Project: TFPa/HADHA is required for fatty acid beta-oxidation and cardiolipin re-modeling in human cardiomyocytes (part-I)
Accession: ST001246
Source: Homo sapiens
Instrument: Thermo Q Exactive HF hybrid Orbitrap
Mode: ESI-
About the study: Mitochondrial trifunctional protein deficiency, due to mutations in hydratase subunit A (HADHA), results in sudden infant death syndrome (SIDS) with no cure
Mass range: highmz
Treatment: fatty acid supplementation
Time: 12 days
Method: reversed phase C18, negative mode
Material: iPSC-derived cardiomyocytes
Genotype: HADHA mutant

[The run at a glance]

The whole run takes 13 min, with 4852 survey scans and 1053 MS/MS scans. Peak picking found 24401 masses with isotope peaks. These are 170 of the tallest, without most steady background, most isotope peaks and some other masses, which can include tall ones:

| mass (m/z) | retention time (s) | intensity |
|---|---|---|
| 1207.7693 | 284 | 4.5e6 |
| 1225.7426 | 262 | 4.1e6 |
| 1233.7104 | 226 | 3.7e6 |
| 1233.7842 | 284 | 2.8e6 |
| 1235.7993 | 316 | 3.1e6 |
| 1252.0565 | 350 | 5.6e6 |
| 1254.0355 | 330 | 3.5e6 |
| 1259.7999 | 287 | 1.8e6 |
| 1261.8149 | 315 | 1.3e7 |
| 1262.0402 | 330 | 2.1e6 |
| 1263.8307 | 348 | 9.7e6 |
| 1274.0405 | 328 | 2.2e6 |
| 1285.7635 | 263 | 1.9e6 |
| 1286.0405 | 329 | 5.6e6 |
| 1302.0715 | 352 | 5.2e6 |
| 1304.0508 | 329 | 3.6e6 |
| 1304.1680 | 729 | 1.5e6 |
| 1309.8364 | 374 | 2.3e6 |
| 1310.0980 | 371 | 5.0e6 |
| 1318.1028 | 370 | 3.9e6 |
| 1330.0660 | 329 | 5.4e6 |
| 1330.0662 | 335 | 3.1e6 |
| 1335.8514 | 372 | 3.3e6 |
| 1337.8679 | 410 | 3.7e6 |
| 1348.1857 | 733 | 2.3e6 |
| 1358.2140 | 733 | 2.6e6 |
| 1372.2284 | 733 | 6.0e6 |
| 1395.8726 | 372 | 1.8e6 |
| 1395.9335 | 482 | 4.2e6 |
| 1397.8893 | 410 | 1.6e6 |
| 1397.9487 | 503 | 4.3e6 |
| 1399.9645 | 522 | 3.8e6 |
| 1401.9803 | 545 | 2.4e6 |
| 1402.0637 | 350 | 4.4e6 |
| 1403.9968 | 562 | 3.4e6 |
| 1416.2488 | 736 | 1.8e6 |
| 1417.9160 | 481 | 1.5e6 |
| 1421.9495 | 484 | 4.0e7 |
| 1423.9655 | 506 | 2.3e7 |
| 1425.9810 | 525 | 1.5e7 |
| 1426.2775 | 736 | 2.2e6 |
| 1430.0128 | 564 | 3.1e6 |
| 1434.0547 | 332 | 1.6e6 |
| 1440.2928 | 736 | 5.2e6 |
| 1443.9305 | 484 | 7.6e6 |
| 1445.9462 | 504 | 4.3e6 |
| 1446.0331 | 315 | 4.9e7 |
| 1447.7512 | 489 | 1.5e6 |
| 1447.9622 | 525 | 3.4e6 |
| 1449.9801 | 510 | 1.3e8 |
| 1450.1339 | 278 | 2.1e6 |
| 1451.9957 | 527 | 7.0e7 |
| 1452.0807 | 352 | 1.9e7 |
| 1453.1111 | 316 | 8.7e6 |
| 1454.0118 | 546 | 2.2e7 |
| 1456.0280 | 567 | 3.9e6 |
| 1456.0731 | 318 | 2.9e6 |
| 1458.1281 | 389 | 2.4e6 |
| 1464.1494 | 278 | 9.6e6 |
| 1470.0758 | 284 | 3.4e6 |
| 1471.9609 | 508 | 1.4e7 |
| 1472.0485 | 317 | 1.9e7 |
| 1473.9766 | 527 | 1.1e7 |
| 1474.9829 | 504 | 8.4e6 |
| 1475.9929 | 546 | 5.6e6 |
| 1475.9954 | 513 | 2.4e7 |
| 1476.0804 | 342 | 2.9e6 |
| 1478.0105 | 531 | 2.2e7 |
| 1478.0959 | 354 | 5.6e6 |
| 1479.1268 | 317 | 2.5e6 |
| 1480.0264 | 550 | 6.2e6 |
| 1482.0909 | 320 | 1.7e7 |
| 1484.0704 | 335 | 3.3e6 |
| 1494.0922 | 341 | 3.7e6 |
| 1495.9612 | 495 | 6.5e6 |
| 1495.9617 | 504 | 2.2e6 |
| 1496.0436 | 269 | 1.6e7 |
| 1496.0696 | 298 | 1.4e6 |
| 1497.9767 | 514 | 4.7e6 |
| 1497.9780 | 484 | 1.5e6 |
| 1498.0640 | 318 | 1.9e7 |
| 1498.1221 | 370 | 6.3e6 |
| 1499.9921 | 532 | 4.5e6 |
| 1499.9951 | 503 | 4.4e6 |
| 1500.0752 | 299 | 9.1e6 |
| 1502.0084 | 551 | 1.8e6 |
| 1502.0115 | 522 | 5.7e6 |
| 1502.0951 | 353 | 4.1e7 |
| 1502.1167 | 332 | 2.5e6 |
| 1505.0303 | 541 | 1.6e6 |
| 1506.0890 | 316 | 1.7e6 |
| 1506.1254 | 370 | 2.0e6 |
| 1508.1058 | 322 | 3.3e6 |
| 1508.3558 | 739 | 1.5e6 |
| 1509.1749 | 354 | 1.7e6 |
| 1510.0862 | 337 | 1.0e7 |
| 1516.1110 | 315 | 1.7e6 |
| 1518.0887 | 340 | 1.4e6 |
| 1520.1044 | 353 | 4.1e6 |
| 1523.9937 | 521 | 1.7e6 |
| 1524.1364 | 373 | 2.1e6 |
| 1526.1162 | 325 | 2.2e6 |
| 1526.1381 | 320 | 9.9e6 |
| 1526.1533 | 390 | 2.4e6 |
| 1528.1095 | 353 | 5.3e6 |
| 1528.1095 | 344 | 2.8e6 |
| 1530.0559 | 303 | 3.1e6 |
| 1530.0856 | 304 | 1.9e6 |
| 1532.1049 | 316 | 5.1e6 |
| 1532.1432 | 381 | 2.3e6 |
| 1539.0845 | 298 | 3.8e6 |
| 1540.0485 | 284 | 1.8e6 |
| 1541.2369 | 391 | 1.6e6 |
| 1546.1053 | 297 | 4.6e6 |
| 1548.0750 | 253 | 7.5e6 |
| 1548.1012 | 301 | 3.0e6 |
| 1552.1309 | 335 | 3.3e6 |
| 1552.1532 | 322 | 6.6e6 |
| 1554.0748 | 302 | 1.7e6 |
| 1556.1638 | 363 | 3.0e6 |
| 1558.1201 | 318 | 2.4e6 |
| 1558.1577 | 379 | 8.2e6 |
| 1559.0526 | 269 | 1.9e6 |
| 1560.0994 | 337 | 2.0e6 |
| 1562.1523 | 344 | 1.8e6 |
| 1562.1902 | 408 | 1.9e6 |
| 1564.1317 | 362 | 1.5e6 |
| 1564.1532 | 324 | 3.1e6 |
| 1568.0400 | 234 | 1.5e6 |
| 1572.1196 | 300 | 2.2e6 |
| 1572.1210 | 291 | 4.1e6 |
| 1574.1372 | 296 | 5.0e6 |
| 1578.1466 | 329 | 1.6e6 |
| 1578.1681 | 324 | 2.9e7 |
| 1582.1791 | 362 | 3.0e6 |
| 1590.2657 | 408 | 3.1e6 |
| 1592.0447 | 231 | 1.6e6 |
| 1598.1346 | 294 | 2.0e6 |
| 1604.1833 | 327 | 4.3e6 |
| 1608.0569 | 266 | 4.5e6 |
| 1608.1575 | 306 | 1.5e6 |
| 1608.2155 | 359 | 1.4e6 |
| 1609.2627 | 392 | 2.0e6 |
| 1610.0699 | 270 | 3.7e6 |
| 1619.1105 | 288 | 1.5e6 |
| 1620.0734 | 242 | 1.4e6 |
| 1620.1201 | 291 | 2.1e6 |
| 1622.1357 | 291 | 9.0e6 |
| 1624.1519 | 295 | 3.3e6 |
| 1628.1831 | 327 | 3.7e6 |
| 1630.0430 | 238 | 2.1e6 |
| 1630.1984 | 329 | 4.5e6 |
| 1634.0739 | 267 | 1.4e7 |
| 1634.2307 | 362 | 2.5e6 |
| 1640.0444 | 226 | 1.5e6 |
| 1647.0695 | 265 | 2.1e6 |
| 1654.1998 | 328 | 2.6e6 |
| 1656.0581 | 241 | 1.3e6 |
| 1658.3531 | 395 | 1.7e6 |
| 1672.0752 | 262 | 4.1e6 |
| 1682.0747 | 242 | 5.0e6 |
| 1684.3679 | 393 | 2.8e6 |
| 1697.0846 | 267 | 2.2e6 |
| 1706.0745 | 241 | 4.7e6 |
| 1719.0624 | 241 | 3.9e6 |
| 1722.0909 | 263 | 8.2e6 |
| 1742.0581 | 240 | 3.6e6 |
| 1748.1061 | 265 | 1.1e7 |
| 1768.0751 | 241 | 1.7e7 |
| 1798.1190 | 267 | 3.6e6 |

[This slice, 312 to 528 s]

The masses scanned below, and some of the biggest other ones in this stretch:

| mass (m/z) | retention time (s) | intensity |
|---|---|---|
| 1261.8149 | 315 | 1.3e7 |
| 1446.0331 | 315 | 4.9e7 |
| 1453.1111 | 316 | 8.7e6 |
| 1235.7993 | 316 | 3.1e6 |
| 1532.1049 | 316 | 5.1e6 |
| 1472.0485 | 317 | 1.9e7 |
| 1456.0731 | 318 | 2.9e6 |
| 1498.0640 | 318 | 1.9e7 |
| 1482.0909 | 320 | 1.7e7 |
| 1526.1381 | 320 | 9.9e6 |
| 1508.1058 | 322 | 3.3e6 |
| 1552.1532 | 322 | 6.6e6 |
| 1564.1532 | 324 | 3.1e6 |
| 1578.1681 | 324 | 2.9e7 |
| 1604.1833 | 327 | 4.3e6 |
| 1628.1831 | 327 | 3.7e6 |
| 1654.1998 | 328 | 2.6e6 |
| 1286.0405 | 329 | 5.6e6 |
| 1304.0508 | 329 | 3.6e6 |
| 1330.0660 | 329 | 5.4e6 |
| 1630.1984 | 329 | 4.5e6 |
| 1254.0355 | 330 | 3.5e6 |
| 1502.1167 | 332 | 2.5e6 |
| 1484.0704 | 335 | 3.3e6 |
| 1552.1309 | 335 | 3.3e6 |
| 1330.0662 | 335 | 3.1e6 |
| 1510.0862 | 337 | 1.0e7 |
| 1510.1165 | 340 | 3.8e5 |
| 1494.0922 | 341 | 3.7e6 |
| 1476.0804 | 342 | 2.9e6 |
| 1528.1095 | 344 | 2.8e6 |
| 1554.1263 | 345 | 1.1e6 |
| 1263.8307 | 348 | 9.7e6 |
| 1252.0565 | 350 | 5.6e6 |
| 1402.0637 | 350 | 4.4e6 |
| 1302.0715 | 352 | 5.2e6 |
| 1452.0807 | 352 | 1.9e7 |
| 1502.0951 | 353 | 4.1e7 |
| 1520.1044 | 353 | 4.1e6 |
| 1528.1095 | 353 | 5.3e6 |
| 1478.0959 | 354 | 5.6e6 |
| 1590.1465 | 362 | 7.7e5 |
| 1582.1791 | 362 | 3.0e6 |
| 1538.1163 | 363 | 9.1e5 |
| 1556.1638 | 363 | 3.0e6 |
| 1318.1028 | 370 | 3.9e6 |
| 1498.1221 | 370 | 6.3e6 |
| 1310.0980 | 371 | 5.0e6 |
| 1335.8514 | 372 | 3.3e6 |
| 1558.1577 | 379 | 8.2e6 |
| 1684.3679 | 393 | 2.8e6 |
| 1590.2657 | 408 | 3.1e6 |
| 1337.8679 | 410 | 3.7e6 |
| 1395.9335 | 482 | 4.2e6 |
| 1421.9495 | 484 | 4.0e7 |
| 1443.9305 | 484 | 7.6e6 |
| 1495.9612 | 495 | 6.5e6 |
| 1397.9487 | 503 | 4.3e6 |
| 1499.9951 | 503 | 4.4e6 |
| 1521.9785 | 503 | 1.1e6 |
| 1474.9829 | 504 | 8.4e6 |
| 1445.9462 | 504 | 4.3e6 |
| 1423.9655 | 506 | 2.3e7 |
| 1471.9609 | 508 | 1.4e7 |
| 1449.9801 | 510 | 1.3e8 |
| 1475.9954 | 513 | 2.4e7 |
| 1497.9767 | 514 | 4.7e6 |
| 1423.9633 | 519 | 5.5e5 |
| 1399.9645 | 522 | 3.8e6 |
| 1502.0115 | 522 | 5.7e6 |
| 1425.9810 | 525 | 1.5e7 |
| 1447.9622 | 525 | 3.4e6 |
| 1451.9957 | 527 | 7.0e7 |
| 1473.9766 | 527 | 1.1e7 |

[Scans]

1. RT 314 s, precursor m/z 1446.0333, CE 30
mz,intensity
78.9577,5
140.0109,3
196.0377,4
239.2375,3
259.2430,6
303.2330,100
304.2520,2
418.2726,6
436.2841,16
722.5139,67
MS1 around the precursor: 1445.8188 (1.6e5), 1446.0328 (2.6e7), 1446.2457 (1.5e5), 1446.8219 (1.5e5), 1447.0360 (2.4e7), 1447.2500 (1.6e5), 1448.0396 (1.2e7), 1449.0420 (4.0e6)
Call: Tentative composition C82H147N2O14P2-. This ion alone may not settle the call.
Peak assignments: 259.2430: C19H31- | 303.2330: C20H31O2- | 418.2726: C21H41NO5P-

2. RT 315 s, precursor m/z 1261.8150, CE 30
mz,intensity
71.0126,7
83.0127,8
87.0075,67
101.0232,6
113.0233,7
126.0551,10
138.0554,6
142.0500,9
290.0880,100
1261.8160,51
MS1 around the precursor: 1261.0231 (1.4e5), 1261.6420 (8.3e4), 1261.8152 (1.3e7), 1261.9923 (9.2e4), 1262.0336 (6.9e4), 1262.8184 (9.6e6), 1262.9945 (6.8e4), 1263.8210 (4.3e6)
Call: Ion C65H117N2O21-, likely [M-H]- of C65H118N2O21; structure open. Likely class: Sphingolipids.
Chance of each structure for C65H118N2O21 [M-H]-: 0.18 GM3 d18:1/24:1, CCCCCCCCC=CCCCCCCCCCCCCCC(=O)NC(COC1OC(CO)C(OC2OC(CO)C(O)C(OC3(C(=O)O)CC(O)C(NC(C)=O)C(C(O)C(O)CO)O3)C2O)C(O)C1O)C(O)C=CCCCCCCCCCCCCC | 0.12 GM3 d20:1/22:1, CCCCCCCCC=CCCCCCCCCCCCC(=O)NC(COC1OC(CO)C(OC2OC(CO)C(O)C(OC3(C(=O)O)CC(O)C(NC(C)=O)C(C(O)C(O)CO)O3)C2O)C(O)C1O)C(O)C=CCCCCCCCCCCCCCCC | 0.04 CCCCCCC=CCCCCCCCCCC(=O)NC(COC1OC(CO)C(OC2OC(CO)C(O)C(OC3(C(=O)O)CC(O)C(NC(C)=O)C(C(O)C(O)CO)O3)C2O)C(O)C1O)C(O)C=CCCCCCCCCCCCCCCCCCCC | 0.66 other
Peak assignments: 126.0551: C6H8NO2- | 138.0554: C7H8NO2- | 142.0500: C6H8NO3- | 290.0880: C11H16NO8- | 1261.8160: precursor

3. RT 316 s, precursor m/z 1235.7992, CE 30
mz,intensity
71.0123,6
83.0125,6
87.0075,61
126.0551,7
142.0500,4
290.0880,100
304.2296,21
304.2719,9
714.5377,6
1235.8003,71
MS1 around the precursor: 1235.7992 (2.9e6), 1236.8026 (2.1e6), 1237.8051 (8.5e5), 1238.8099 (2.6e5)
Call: Tentative composition C63H115N2O21-.
Peak assignments: 126.0551: C6H8NO2- | 142.0500: C6H8NO3- | 290.0880: C11H16NO8- | 1235.8003: precursor

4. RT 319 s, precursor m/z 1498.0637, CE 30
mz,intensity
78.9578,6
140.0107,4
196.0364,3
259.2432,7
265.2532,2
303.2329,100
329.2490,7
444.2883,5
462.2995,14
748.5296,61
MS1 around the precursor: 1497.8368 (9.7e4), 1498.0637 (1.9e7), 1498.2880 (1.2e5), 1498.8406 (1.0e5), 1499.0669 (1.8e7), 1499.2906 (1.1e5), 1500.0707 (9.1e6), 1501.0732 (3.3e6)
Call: Tentative composition C86H151N2O14P2-. Likely class: Glycerophospholipids. This ion alone may not settle the call.
Peak assignments: 259.2432: C19H31- | 303.2329: C20H31O2- | 444.2883: C23H43NO5P-

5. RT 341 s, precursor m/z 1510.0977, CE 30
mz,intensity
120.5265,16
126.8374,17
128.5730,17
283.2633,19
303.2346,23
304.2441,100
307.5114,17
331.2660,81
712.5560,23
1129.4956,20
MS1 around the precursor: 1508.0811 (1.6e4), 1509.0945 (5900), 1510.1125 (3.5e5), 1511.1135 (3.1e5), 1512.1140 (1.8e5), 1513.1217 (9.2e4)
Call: Tentatively the lipid CL 72:0 (C81H158O17P2, [M+HCOO]-).

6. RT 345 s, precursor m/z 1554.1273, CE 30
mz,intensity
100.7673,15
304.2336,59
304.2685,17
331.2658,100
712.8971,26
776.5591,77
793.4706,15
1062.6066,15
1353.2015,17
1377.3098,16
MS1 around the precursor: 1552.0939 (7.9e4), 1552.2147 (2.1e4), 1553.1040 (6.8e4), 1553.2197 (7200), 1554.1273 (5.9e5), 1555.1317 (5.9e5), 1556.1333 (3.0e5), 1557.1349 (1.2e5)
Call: Tentative composition C90H159N2O14P2-. This ion alone may not settle the call. Much of the strong signal is not assigned to this ion.

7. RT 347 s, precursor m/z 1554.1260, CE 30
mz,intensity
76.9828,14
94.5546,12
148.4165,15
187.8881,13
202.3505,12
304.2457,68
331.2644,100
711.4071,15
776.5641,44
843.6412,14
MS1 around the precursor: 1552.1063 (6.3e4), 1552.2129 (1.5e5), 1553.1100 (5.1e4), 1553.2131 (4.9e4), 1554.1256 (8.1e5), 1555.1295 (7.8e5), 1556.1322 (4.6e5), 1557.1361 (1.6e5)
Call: Probably PE O-40:6, C45H80NO7P, as [2M-H]-. This ion alone may not settle the call.
Peak assignments: 331.2644: C22H35O2-

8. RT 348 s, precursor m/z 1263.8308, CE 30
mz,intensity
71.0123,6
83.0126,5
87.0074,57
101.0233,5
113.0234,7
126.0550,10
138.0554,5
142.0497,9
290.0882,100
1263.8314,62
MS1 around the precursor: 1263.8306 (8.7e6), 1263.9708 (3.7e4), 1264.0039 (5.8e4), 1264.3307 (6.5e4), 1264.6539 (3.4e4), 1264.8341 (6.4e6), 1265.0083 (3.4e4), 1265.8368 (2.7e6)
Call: Ion C65H119N2O21-, likely [M-H]- of C65H120N2O21; structure open. Likely class: Sphingolipids.
Chance of each structure for C65H120N2O21 [M-H]-: 0.28 GM3 d18:1/24:0, CCCCCCCCCCCCCC=CC(O)C(COC1OC(CO)C(OC2OC(CO)C(O)C(OC3(C(=O)O)CC(O)C(NC(C)=O)C(C(O)C(O)CO)O3)C2O)C(O)C1O)NC(=O)CCCCCCCCCCCCCCCCCCCCCCC | 0.10 GM3 d20:1/22:0, CCCCCCCCCCCCCCCC=CC(O)C(COC1OC(CO)C(OC2OC(CO)C(O)C(OC3(C(=O)O)CC(O)C(NC(C)=O)C(C(O)C(O)CO)O3)C2O)C(O)C1O)NC(=O)CCCCCCCCCCCCCCCCCCCCC | 0.62 other
Peak assignments: 126.0550: C6H8NO2- | 138.0554: C7H8NO2- | 290.0882: C11H16NO8- | 1263.8314: precursor

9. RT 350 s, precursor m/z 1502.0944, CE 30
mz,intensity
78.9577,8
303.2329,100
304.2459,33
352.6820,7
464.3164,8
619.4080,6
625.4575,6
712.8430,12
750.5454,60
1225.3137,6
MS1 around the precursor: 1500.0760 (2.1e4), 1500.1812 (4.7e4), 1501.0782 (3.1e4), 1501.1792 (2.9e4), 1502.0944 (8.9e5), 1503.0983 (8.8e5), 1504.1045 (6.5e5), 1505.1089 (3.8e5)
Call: The ion is C86H155N2O14P2-. This ion alone may not settle the call.
Peak assignments: 303.2329: C20H31O2-

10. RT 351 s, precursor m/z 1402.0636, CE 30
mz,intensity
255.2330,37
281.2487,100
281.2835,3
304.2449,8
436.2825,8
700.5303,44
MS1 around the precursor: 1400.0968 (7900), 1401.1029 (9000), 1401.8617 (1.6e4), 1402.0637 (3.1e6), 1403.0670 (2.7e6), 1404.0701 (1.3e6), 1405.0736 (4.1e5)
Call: Probably PE O-34:2, C39H76NO7P, as [2M-H]-. This ion alone may not settle the call.
Peak assignments: 255.2330: C16H31O2- | 281.2487: C18H33O2- | 436.2825: C21H43NO6P-

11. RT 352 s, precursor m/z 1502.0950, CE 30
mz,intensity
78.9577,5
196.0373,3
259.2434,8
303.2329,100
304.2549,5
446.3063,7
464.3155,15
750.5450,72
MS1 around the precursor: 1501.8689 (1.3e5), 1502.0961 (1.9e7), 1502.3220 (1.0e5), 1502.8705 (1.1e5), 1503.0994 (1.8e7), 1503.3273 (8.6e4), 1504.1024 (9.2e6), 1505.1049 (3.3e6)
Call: The ion is C86H155N2O14P2-. Likely class: Glycerophospholipids. This ion alone may not settle the call.
Peak assignments: 259.2434: C19H31- | 303.2329: C20H31O2- | 446.3063: C30H40NO2-

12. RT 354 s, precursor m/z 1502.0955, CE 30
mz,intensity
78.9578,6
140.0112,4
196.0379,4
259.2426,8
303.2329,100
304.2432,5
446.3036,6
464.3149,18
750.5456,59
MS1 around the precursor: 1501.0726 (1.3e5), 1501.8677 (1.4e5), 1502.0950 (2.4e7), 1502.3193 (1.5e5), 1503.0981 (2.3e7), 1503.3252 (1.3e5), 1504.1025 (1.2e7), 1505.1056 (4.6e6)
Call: The ion is C86H155N2O14P2-. This ion alone may not settle the call.
Peak assignments: 196.0379: C5H11NO5P- | 259.2426: C19H31- | 303.2329: C20H31O2- | 446.3036: C23H45NO5P-

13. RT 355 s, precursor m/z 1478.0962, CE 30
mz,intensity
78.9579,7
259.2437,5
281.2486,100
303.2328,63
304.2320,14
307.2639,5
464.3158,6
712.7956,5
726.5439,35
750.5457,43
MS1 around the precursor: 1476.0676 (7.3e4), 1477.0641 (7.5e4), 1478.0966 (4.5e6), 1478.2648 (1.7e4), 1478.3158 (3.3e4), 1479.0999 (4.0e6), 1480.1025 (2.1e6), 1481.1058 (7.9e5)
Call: Tentative composition C84H155N2O14P2-. Likely class: Glycerophospholipids. This ion alone may not settle the call.
Peak assignments: 259.2437: C19H31- | 281.2486: C18H33O2- | 303.2328: C20H31O2- | 307.2639: C20H35O2-

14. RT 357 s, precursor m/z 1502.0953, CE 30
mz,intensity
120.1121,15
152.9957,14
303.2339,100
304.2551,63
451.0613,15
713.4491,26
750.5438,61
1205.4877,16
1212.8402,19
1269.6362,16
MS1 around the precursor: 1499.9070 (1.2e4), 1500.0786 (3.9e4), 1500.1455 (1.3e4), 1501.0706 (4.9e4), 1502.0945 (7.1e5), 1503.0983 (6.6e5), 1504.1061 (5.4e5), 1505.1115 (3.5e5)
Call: The ion is C86H155N2O14P2-. This ion alone may not settle the call. Much of the strong signal is not assigned to this ion.

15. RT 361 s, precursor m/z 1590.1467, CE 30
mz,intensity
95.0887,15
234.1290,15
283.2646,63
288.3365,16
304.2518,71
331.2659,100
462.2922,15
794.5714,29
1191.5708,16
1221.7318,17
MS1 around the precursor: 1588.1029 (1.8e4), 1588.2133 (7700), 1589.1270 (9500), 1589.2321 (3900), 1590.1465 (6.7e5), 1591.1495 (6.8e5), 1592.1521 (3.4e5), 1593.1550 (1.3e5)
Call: The ion is C90H163N2O16P2-. Likely class: Glycerophospholipids. This ion alone may not settle the call.
Peak assignments: 234.1290: C17H16N- | 283.2646: C18H35O2- | 304.2518: C19H32N2O-• | 1221.7318: C66H111O16P2-

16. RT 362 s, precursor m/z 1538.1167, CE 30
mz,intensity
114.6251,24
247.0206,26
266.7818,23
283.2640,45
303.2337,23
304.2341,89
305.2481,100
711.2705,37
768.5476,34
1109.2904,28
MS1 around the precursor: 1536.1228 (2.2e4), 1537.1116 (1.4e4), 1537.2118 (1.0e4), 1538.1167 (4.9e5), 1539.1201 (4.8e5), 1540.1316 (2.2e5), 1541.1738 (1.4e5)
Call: Tentative composition C86H159N2O16P2-. This ion alone may not settle the call. Much of the strong signal is not assigned to this ion.

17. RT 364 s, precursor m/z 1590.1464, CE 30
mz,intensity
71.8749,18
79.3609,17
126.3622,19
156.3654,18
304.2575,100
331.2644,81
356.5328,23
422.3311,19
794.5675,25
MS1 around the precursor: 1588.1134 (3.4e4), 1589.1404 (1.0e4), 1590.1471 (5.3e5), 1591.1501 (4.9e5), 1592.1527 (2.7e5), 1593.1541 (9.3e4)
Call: The ion is C90H163N2O16P2-. This ion alone may not settle the call. Much of the strong signal is not assigned to this ion.

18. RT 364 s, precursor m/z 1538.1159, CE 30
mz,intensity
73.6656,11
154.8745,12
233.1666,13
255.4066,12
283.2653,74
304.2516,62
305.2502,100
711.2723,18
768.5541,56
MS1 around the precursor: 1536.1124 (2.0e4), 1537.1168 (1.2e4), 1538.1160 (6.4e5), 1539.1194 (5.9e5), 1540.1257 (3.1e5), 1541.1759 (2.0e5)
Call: The ion is C86H159N2O16P2-. This ion alone may not settle the call.
Peak assignments: 283.2653: C18H35O2- | 304.2516: C19H32N2O-•

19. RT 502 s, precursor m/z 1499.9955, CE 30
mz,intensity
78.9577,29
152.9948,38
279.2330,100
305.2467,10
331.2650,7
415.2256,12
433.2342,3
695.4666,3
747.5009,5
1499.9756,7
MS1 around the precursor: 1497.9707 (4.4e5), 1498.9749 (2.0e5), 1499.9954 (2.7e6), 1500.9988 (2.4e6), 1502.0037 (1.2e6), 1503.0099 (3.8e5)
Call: Tentatively the lipid CL 76:10 (C85H146O17P2, [M-H]-). A better scan would help confirm this.
Peak assignments: 152.9948: C3H6O5P- | 279.2330: C18H31O2- | 331.2650: C22H35O2- | 415.2256: C21H36O6P-

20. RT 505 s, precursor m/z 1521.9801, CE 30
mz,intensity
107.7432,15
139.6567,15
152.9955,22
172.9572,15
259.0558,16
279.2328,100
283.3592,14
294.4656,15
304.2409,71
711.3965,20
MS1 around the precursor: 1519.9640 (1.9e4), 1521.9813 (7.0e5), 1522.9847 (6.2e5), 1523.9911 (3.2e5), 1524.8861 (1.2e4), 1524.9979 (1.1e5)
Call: Appears at about the same time as scan 19, and the two masses fit one molecule, C85H146O17P2, as [M-H]- there and [M+Na-2H]- here. That would make the ion C85H144NaO17P2-.
Peak assignments: 279.2328: C18H31O2- | 304.2409: C20H32O2-•

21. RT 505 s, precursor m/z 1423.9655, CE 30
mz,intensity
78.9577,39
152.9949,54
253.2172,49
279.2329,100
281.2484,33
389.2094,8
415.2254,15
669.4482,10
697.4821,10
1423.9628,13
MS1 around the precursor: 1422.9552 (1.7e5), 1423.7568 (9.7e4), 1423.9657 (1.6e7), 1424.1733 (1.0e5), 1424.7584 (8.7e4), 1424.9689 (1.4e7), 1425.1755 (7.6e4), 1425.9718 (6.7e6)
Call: Ion C79H141O17P2-, likely [M-H]- of C79H142O17P2; structure open. Likely class: Glycerophospholipids.
Peak assignments: 152.9949: C3H6O5P- | 253.2172: C16H29O2- | 279.2329: C18H31O2- | 281.2484: C18H33O2- | 389.2094: C19H34O6P- | 415.2254: C21H36O6P- | 1423.9628: precursor

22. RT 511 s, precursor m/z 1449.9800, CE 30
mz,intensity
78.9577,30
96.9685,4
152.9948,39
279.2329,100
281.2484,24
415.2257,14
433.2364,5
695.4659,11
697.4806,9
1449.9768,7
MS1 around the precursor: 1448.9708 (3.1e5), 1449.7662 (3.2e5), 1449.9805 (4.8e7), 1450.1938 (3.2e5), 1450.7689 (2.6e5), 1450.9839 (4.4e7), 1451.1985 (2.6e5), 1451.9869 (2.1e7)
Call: Tentative composition C81H143O17P2-. A better scan would help confirm this.
Peak assignments: 152.9948: C3H6O5P- | 279.2329: C18H31O2- | 281.2484: C18H33O2- | 415.2257: C21H36O6P- | 1449.9768: precursor

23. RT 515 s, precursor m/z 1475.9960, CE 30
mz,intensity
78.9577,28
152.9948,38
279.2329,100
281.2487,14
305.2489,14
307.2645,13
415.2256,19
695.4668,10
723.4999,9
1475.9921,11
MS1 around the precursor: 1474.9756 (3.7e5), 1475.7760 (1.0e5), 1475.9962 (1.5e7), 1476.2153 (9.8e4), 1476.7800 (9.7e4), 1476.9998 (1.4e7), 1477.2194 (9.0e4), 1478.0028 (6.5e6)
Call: Tentatively the lipid CL 74:8 (C83H146O17P2, [M-H]-). A better scan would help confirm this.
Peak assignments: 152.9948: C3H6O5P- | 279.2329: C18H31O2- | 281.2487: C18H33O2- | 305.2489: C20H33O2- | 307.2645: C20H35O2- | 415.2256: C21H36O6P- | 1475.9921: precursor

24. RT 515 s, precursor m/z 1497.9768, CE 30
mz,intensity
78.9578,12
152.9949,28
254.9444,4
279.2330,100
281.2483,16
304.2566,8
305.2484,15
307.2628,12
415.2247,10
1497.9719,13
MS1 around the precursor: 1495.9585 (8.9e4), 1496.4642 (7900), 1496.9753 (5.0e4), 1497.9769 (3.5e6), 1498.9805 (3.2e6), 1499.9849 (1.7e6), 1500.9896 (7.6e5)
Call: Elutes with scan 23, and together they fit one molecule, C83H146O17P2, as [M-H]- there and [M+Na-2H]- here. Tentatively the lipid CL 74:8 (C83H146O17P2, [M+Na-2H]-). This ion alone may not settle the call.
Peak assignments: 279.2330: C18H31O2- | 281.2483: C18H33O2- | 305.2484: C20H33O2- | 1497.9719: precursor

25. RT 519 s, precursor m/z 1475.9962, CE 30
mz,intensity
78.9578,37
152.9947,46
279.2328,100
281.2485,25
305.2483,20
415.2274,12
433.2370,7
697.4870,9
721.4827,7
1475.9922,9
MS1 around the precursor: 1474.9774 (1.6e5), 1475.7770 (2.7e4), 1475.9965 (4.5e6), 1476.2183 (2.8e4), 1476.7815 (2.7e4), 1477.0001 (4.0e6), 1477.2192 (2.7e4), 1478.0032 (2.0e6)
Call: Tentatively the lipid CL 74:8 (C83H146O17P2, [M-H]-). A better scan would help confirm this.
Peak assignments: 279.2328: C18H31O2- | 281.2485: C18H33O2- | 305.2483: C20H33O2- | 1475.9922: precursor

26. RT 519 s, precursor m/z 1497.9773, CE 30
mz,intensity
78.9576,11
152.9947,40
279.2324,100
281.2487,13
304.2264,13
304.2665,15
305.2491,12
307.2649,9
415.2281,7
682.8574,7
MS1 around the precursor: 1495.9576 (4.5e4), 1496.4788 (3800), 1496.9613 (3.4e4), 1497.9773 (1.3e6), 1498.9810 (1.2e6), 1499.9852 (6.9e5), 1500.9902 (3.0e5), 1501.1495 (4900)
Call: Appears at about the same time as scan 23, and together they fit one molecule, C83H146O17P2, as [M-H]- there and [M+Na-2H]- here. Tentatively the lipid CL 74:8 (C83H146O17P2, [M+Na-2H]-). This ion alone may not settle the call.
Peak assignments: 279.2324: C18H31O2- | 281.2487: C18H33O2- | 305.2491: C20H33O2- | 307.2649: C20H35O2-

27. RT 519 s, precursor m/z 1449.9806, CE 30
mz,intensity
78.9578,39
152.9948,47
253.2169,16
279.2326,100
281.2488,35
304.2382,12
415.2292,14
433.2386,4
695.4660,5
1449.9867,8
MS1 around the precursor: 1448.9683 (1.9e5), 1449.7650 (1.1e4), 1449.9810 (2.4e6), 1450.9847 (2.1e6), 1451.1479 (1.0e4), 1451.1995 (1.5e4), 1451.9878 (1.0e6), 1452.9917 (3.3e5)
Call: Tentative composition C81H143O17P2-.
Peak assignments: 152.9948: C3H6O5P- | 253.2169: C16H29O2- | 279.2326: C18H31O2- | 281.2488: C18H33O2- | 415.2292: C28H31O3- | 1449.9867: precursor

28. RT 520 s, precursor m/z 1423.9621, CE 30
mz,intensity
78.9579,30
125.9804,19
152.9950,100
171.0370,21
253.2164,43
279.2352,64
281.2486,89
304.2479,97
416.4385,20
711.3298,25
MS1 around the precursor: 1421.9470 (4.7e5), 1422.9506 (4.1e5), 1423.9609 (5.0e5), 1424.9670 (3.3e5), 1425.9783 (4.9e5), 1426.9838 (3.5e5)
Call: Tentative composition C79H141O17P2-. A better scan would help confirm this.
Peak assignments: 152.9950: C3H6O5P- | 253.2164: C16H29O2- | 281.2486: C18H33O2-

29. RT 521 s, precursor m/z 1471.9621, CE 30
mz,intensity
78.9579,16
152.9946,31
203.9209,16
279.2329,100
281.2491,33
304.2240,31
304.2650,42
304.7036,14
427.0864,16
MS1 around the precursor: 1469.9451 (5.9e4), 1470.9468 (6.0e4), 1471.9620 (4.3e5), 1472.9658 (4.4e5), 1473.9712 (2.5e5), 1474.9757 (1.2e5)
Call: Tentative composition C81H142NaO17P2-. This ion alone may not settle the call.
Peak assignments: 279.2329: C18H31O2- | 281.2491: C18H33O2-

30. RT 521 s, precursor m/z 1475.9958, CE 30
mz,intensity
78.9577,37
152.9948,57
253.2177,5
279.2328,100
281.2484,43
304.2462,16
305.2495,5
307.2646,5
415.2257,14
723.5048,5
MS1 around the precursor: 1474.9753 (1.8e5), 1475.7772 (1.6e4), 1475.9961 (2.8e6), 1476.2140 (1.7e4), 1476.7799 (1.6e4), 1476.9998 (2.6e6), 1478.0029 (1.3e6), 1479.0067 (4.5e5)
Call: Tentatively the lipid CL 74:8 (C83H146O17P2, [M-H]-). A better scan would help confirm this.
Peak assignments: 152.9948: C3H6O5P- | 253.2177: C16H29O2- | 279.2328: C18H31O2- | 281.2484: C18H33O2- | 307.2646: C20H35O2- | 415.2257: C21H36O6P-

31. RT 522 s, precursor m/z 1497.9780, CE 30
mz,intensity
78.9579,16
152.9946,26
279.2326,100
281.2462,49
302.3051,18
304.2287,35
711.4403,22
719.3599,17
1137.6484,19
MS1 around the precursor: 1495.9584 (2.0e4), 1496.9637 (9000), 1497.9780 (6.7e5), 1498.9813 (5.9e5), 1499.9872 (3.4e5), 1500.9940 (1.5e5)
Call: Comes out with scan 23, and together they fit one molecule, C83H146O17P2, as [M-H]- there and [M+Na-2H]- here. That would make the ion C83H144NaO17P2-.
Peak assignments: 279.2326: C18H31O2- | 281.2462: C16H34NaO2- | 1137.6484: C62H100NaO13P2-

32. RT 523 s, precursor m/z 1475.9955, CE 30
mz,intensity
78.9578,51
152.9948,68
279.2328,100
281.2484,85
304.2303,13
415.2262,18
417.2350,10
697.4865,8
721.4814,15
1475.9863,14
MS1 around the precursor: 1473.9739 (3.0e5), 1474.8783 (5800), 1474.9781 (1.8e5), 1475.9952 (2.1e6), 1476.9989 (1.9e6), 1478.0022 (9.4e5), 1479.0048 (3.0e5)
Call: Tentatively the lipid CL 74:8 (C83H146O17P2, [M-H]-). A better scan would help confirm this.
Peak assignments: 152.9948: C3H6O5P- | 279.2328: C18H31O2- | 281.2484: C18H33O2- | 1475.9863: precursor

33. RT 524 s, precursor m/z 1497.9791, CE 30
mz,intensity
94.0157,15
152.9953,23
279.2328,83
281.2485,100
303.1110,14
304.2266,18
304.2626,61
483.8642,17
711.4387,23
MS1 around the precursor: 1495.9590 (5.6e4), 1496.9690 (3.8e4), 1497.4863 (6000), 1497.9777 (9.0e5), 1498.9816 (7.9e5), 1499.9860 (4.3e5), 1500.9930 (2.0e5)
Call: Appears at about the same time as scan 23, and together they fit one molecule, C83H146O17P2, as [M-H]- there and [M+Na-2H]- here. Tentatively the lipid CL 74:8 (C83H146O17P2, [M+Na-2H]-). This ion alone may not settle the call.
Peak assignments: 279.2328: C18H31O2- | 281.2485: C18H33O2-

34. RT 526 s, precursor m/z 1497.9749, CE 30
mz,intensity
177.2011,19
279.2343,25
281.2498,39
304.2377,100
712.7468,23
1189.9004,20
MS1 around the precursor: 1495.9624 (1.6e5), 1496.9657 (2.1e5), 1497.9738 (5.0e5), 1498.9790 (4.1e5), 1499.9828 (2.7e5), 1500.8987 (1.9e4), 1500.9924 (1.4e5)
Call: Appears at about the same time as scan 23, and the two masses fit one molecule, C83H146O17P2, as [M-H]- there and [M+Na-2H]- here. Tentatively the lipid CL 74:8 (C83H146O17P2, [M+Na-2H]-). This ion alone may not settle the call.
Peak assignments: 281.2498: C18H33O2-

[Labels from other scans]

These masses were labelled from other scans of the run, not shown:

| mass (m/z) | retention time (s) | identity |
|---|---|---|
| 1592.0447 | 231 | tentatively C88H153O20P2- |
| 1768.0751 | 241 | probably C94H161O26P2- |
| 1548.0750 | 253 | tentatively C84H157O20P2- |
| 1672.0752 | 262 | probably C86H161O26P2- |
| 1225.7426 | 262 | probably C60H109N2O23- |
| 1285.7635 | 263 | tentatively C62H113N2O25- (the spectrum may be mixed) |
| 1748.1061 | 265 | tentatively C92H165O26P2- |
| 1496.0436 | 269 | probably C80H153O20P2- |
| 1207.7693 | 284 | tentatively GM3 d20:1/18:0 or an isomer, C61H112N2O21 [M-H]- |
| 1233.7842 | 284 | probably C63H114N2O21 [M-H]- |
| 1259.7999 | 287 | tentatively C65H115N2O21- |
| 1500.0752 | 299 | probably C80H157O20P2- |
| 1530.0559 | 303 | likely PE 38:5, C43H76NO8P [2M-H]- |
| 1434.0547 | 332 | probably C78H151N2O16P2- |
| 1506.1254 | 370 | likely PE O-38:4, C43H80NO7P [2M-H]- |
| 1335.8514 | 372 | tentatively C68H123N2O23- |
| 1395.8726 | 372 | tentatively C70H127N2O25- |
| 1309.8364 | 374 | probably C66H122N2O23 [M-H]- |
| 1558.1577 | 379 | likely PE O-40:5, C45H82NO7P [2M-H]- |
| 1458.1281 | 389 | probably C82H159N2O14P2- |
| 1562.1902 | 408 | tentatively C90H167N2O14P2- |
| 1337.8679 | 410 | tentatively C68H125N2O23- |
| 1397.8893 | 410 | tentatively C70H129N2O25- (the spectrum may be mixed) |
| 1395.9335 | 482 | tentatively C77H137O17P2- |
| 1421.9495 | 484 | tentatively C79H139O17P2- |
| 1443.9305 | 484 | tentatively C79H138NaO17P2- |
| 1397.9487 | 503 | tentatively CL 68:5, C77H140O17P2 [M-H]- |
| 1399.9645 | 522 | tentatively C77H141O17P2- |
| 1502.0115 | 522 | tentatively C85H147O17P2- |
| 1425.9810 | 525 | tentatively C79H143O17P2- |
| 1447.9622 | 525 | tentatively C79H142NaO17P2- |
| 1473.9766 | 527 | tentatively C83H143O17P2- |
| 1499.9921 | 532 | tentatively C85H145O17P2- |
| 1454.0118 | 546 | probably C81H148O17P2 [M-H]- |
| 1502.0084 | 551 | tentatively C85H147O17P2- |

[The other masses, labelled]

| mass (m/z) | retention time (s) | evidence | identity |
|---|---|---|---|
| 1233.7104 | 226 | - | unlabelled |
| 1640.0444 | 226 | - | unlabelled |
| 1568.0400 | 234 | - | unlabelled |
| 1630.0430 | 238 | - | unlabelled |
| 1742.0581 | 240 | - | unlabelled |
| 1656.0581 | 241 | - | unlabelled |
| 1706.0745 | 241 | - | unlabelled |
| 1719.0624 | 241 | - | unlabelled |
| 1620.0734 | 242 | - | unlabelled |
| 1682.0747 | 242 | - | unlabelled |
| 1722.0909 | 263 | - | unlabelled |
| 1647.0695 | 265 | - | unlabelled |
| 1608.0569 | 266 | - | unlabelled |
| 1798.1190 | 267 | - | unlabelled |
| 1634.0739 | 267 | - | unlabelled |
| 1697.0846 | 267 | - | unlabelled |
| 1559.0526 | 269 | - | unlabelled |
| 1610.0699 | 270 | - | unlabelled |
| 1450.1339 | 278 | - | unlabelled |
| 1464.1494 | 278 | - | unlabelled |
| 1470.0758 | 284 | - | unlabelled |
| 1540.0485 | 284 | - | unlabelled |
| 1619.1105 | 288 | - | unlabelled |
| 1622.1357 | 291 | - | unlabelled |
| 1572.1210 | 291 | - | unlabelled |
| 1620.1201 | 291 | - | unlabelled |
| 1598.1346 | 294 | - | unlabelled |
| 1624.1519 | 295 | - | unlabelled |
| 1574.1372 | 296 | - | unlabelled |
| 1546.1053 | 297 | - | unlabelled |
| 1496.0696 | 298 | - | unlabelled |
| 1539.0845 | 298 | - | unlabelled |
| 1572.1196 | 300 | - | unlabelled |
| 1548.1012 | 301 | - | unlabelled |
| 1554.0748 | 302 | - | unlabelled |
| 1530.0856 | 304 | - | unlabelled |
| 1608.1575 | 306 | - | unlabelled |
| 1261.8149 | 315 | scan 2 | probably C65H118N2O21 [M-H]- |
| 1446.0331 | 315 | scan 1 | tentatively C82H147N2O14P2- |
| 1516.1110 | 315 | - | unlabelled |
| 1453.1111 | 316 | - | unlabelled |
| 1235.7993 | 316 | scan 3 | tentatively C63H115N2O21- |
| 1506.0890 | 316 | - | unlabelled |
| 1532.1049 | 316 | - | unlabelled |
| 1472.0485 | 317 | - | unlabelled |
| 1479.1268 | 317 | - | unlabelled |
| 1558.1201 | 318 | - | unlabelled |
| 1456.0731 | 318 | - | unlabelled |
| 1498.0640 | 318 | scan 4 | tentatively C86H151N2O14P2- |
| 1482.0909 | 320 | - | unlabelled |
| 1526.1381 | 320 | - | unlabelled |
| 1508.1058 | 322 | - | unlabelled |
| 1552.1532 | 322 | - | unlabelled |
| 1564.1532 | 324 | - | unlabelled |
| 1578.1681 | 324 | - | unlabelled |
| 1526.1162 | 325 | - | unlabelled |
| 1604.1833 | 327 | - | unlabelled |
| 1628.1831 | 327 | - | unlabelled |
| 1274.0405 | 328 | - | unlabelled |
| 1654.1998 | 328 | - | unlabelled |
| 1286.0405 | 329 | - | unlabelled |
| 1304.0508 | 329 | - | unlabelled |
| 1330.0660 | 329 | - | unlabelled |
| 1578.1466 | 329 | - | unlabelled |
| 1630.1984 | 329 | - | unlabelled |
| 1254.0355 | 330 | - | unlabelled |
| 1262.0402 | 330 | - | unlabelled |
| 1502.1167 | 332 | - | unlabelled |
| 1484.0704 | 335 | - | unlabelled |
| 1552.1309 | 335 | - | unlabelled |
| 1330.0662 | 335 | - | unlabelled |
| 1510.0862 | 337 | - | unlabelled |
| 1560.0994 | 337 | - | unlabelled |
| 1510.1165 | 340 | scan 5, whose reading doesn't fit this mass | unlabelled |
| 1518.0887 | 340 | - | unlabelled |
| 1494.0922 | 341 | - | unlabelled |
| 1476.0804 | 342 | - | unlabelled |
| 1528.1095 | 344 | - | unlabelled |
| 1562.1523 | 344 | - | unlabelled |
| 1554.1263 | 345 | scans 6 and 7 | likely PE O-40:6, C45H80NO7P [2M-H]- |
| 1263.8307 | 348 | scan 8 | probably C65H120N2O21 [M-H]- |
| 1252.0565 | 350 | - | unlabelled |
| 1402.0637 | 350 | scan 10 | likely PE O-34:2, C39H76NO7P [2M-H]- |
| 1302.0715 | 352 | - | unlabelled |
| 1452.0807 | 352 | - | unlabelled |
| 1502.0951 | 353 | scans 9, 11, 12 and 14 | probably C86H155N2O14P2- |
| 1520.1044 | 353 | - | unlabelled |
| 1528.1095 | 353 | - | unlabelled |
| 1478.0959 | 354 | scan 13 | tentatively C84H155N2O14P2- |
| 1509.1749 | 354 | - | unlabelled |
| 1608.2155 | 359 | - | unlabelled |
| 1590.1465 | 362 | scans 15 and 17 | probably C90H163N2O16P2- |
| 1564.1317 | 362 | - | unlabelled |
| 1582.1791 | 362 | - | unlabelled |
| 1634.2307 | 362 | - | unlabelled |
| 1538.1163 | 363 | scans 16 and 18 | tentatively C86H159N2O16P2- (the spectrum may be mixed) |
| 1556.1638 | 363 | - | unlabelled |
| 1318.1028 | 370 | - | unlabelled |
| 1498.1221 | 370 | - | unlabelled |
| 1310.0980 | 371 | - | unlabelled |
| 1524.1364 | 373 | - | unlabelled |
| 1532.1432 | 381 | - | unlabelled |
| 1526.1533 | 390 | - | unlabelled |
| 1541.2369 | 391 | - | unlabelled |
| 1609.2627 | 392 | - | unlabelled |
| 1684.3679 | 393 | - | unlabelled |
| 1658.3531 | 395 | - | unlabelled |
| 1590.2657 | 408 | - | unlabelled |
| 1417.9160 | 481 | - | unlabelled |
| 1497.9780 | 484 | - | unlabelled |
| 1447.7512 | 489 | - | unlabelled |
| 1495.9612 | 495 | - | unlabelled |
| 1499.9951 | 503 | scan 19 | tentatively CL 76:10, C85H146O17P2 [M-H]- |
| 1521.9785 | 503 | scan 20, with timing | probably [M+Na-2H]- of the molecule that gives 1499.9951 (tentatively CL 76:10) |
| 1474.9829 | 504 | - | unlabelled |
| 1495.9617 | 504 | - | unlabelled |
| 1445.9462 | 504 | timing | probably [M+Na-2H]- of the molecule that gives 1423.9655 (C79H142O17P2) |
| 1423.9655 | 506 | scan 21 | probably C79H142O17P2 [M-H]- |
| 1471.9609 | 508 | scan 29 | tentatively C81H142NaO17P2- |
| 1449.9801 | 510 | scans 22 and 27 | tentatively C81H143O17P2- |
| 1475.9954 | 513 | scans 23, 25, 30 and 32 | tentatively CL 74:8, C83H146O17P2 [M-H]- |
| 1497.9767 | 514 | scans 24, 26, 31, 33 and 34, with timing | probably [M+Na-2H]- of the molecule that gives 1475.9954 (tentatively CL 74:8) |
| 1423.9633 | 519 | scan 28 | tentatively C79H141O17P2- |
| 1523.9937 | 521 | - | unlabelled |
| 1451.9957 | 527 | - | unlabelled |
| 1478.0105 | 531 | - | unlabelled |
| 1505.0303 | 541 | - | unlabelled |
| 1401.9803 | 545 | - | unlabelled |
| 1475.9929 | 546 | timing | probably [M+Na-2H]- of the molecule that gives 1454.0118 (C81H148O17P2) |
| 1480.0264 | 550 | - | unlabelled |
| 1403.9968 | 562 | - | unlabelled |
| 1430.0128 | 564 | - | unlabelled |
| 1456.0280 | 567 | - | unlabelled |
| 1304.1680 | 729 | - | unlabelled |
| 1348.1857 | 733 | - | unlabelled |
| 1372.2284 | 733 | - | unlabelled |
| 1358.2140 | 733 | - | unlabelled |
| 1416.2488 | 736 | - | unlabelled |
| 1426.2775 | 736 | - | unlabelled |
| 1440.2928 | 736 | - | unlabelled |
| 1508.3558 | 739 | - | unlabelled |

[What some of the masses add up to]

- At 503 s, 2 masses probably come from one molecule, tentatively CL 76:10 (C85H146O17P2): 1499.9951 [M-H]- and 1521.9785 [M+Na-2H]-.
- At 506 s, 2 masses probably come from one molecule, C79H142O17P2: 1423.9655 [M-H]- and 1445.9462 [M+Na-2H]-.
- At 513 s, 2 masses probably come from one molecule, tentatively CL 74:8 (C83H146O17P2): 1475.9954 [M-H]- and 1497.9767 [M+Na-2H]-.
- At 546 s, 2 masses probably come from one molecule, C81H148O17P2: 1454.0118 [M-H]- and 1475.9929 [M+Na-2H]-.